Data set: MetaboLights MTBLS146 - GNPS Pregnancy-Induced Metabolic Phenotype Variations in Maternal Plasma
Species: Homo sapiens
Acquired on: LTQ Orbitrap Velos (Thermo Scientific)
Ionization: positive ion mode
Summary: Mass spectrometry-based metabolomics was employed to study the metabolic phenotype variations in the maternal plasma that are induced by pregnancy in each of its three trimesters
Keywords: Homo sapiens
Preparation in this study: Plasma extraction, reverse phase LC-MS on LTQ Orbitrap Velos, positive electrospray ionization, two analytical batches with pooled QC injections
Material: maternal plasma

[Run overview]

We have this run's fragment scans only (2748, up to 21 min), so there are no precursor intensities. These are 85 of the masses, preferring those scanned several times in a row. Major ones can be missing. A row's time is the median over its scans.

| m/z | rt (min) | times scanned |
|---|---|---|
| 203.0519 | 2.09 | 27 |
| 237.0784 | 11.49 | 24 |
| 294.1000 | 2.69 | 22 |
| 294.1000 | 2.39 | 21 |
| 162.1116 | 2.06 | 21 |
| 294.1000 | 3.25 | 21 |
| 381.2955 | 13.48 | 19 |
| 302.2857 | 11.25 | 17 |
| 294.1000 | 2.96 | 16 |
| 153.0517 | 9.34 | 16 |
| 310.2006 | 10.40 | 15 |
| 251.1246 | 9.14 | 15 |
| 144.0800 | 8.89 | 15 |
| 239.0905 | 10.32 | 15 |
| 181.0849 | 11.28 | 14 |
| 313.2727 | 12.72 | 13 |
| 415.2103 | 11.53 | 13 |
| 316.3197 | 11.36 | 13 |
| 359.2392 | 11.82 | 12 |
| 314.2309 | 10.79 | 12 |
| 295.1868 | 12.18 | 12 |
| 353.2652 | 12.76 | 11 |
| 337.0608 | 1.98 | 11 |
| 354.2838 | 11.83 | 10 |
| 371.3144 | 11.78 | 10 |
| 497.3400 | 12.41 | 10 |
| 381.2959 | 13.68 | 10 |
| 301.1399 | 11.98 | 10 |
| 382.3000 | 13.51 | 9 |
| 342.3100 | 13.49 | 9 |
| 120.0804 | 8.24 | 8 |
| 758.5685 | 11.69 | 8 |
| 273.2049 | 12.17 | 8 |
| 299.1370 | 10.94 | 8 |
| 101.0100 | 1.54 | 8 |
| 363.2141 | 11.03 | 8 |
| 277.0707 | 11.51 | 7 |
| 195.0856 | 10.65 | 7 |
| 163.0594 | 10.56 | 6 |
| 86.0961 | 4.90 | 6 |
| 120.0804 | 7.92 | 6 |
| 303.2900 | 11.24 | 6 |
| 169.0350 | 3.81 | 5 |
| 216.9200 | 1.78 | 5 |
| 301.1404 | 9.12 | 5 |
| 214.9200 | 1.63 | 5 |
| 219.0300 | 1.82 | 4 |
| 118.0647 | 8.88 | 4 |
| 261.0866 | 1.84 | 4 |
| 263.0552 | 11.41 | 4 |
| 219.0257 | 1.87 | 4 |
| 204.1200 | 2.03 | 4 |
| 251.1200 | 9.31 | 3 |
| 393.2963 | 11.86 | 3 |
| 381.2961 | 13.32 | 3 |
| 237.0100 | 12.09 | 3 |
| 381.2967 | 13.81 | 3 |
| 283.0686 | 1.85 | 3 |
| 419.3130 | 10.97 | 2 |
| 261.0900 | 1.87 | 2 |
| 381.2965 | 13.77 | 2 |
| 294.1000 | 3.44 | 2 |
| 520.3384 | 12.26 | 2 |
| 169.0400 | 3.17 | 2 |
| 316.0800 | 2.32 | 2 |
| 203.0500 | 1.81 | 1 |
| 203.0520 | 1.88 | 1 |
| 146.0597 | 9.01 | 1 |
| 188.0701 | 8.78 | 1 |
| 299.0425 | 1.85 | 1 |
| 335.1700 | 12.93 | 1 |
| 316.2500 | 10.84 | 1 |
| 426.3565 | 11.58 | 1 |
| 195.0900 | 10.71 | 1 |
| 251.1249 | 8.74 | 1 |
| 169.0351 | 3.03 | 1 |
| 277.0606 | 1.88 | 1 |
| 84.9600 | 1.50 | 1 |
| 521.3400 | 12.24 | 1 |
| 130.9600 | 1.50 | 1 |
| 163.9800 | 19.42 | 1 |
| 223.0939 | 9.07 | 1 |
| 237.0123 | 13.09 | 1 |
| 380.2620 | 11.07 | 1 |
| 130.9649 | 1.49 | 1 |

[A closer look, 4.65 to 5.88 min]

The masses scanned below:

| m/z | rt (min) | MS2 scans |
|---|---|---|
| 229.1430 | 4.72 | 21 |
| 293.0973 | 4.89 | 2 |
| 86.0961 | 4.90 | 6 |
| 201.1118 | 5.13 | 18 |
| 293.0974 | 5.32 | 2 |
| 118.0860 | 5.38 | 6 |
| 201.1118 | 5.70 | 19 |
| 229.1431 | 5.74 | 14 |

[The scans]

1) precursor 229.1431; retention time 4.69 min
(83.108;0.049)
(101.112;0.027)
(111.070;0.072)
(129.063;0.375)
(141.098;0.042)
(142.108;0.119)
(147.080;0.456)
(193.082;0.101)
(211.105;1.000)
Ion formula probably C12H21O4+. This scan alone may not settle the call. Some main peaks are unassigned, so the spectrum may be mixed.

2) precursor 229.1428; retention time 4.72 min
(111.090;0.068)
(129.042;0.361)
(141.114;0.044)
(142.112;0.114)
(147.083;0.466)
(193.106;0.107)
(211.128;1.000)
Ion formula probably C12H21O4+. This scan alone may not settle the call. Some main peaks are unassigned, so the spectrum may be mixed.

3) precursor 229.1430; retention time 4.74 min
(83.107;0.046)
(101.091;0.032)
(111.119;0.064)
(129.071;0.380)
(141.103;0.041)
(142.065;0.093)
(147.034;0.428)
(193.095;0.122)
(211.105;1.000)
Ion formula C12H21O4+; adduct and structure open. This scan alone may not settle the call. Some main peaks are unassigned, so the spectrum may be mixed.

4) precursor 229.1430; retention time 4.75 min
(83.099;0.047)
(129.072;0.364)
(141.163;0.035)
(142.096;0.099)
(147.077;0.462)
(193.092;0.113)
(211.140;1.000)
Ion formula probably C12H21O4+. This scan alone may not settle the call. Some main peaks are unassigned, so the spectrum may be mixed.

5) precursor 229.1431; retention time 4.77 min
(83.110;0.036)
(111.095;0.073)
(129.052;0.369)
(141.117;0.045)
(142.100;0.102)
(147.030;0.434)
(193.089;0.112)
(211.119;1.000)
Ion formula probably C12H21O4+. This scan alone may not settle the call. Some main peaks are unassigned, so the spectrum may be mixed.

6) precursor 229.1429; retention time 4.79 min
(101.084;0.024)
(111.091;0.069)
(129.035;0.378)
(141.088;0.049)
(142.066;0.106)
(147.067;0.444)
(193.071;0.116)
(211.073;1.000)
Ion formula probably C12H21O4+. This scan alone may not settle the call. Some main peaks are unassigned, so the spectrum may be mixed.

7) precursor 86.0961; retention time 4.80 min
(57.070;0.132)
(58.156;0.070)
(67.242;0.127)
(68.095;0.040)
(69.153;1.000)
Ion formula probably C5H12N+. This scan alone may not settle the call. Some main peaks are unassigned, so the spectrum may be mixed.

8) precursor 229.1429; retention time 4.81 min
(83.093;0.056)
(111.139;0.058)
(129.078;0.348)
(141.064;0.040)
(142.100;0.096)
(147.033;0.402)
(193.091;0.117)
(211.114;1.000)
Ion formula probably C12H21O4+. This scan alone may not settle the call. Some main peaks are unassigned, so the spectrum may be mixed.

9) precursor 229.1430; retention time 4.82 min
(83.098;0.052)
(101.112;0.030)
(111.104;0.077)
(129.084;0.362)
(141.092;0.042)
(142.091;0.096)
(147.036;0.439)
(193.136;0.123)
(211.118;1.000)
Ion formula probably C12H21O4+. This scan alone may not settle the call. Some main peaks are unassigned, so the spectrum may be mixed.

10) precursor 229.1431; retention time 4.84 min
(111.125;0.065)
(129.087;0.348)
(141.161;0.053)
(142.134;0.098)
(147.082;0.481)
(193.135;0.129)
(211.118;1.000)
Ion formula probably C12H21O4+. This scan alone may not settle the call. Some main peaks are unassigned, so the spectrum may be mixed.

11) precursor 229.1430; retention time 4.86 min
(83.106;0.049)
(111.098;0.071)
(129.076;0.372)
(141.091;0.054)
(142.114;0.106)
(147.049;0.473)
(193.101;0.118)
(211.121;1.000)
Ion formula C12H21O4+; adduct and structure open. This scan alone may not settle the call. Some main peaks are unassigned, so the spectrum may be mixed.

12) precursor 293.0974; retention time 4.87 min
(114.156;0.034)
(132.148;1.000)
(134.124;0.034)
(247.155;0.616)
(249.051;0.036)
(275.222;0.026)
Ion formula probably C10H17N2O8+. This ion alone may not settle the call. Some main peaks are unassigned, so the spectrum may be mixed.

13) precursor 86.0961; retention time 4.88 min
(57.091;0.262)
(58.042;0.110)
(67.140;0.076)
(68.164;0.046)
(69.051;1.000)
Ion formula probably C5H12N+. This scan alone may not settle the call. Some main peaks are unassigned, so the spectrum may be mixed.

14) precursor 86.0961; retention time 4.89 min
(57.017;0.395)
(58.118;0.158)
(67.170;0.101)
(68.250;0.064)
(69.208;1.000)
Ion formula probably C5H12N+. This scan alone may not settle the call. Some main peaks are unassigned, so the spectrum may be mixed.

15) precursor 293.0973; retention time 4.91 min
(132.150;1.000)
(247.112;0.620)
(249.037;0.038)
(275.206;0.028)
Ion formula probably C10H17N2O8+. This ion alone may not settle the call. Some main peaks are unassigned, so the spectrum may be mixed.

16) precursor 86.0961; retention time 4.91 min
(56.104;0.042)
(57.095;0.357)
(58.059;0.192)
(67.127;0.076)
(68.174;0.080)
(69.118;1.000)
Ion formula probably C5H12N+. This scan alone may not settle the call. Some main peaks are unassigned, so the spectrum may be mixed.

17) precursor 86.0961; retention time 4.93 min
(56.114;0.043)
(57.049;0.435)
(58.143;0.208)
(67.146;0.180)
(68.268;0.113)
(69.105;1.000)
Ion formula probably C5H12N+. This scan alone may not settle the call. Some main peaks are unassigned, so the spectrum may be mixed.

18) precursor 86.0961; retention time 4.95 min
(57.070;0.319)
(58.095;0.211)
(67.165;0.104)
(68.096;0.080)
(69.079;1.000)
Ion formula C5H12N+; adduct and structure open. This scan alone may not settle the call. Some main peaks are unassigned, so the spectrum may be mixed.

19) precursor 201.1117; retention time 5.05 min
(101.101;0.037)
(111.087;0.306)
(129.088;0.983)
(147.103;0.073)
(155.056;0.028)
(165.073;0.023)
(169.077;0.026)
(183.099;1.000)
Ion formula probably C10H17O4+. This scan alone may not settle the call. Some main peaks are unassigned, so the spectrum may be mixed.

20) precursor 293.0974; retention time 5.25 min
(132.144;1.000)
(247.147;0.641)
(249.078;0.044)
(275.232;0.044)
Ion formula probably C10H17N2O8+. This ion alone may not settle the call. Some main peaks are unassigned, so the spectrum may be mixed.

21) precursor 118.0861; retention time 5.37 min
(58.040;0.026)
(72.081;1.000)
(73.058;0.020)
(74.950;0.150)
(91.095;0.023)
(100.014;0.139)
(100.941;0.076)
Ion formula C5H12NO2+; adduct and structure open. Confidence 1.00.

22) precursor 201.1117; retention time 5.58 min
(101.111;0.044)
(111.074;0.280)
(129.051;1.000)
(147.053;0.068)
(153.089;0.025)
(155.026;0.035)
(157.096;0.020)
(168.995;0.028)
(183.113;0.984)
Ion formula probably C10H17O4+. This scan alone may not settle the call. Some main peaks are unassigned, so the spectrum may be mixed.

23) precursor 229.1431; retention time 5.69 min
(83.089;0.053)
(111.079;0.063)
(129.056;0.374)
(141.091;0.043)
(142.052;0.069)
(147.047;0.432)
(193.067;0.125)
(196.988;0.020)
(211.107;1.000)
Ion formula probably C12H21O4+. This scan alone may not settle the call. Some main peaks are unassigned, so the spectrum may be mixed.

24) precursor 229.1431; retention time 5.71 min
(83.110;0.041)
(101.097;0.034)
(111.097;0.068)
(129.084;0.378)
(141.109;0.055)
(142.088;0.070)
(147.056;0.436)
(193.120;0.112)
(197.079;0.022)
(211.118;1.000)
Ion formula probably C12H21O4+. This scan alone may not settle the call. Some main peaks are unassigned, so the spectrum may be mixed.

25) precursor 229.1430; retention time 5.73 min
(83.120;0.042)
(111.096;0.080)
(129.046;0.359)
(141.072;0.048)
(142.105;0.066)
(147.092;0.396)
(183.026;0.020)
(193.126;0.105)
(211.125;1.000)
Ion formula probably C12H21O4+. This scan alone may not settle the call. Some main peaks are unassigned, so the spectrum may be mixed.

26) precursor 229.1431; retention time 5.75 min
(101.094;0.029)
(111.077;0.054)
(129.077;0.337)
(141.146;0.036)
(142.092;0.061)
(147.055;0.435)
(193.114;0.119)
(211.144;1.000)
Ion formula probably C12H21O4+. This scan alone may not settle the call. Some main peaks are unassigned, so the spectrum may be mixed.

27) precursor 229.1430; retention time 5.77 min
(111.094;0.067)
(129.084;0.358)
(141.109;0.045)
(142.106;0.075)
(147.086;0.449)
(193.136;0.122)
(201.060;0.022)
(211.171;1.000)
Ion formula probably C12H21O4+. This scan alone may not settle the call. Some main peaks are unassigned, so the spectrum may be mixed.

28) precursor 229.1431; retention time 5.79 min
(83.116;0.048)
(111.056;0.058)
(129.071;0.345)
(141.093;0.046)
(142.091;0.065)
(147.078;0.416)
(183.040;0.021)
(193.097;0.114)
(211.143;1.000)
Ion formula probably C12H21O4+. This scan alone may not settle the call. Some main peaks are unassigned, so the spectrum may be mixed.

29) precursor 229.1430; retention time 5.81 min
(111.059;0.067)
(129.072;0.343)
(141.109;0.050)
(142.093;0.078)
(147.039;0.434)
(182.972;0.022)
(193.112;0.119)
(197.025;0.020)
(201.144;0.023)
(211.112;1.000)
Ion formula C12H21O4+; adduct and structure open. This scan alone may not settle the call. Some main peaks are unassigned, so the spectrum may be mixed.

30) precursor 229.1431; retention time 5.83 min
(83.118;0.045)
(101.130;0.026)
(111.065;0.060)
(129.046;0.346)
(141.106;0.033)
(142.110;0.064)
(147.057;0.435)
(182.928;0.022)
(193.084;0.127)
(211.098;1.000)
Ion formula C12H21O4+; adduct and structure open. This scan alone may not settle the call. Some main peaks are unassigned, so the spectrum may be mixed.

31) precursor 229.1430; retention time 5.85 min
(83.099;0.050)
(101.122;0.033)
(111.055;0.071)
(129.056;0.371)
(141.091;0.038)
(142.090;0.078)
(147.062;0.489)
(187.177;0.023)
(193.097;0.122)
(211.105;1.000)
Ion formula C12H21O4+; adduct and structure open. This scan alone may not settle the call. Some main peaks are unassigned, so the spectrum may be mixed.

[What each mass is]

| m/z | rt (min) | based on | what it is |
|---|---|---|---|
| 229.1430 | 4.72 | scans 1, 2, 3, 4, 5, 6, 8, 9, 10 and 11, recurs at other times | tentatively C12H21O4+ (the spectrum may be mixed) (perhaps background, or a peak's tail) |
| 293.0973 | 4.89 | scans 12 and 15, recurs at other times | tentatively C10H17N2O8+ (the spectrum may be mixed) (perhaps background, or a peak's tail) |
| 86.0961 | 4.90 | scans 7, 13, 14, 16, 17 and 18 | tentatively C5H12N+ (the spectrum may be mixed) |
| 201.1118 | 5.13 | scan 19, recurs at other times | tentatively C10H17O4+ (the spectrum may be mixed) (perhaps background, or a peak's tail) |
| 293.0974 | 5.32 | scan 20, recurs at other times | tentatively C10H17N2O8+ (the spectrum may be mixed) (perhaps background, or a peak's tail) |
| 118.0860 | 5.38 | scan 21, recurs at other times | C5H12NO2+ (perhaps background, or a peak's tail) |
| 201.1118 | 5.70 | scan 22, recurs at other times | tentatively C10H17O4+ (the spectrum may be mixed) (perhaps background, or a peak's tail) |
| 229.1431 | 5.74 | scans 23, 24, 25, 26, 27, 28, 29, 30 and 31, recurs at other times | tentatively C12H21O4+ (the spectrum may be mixed) (perhaps background, or a peak's tail) |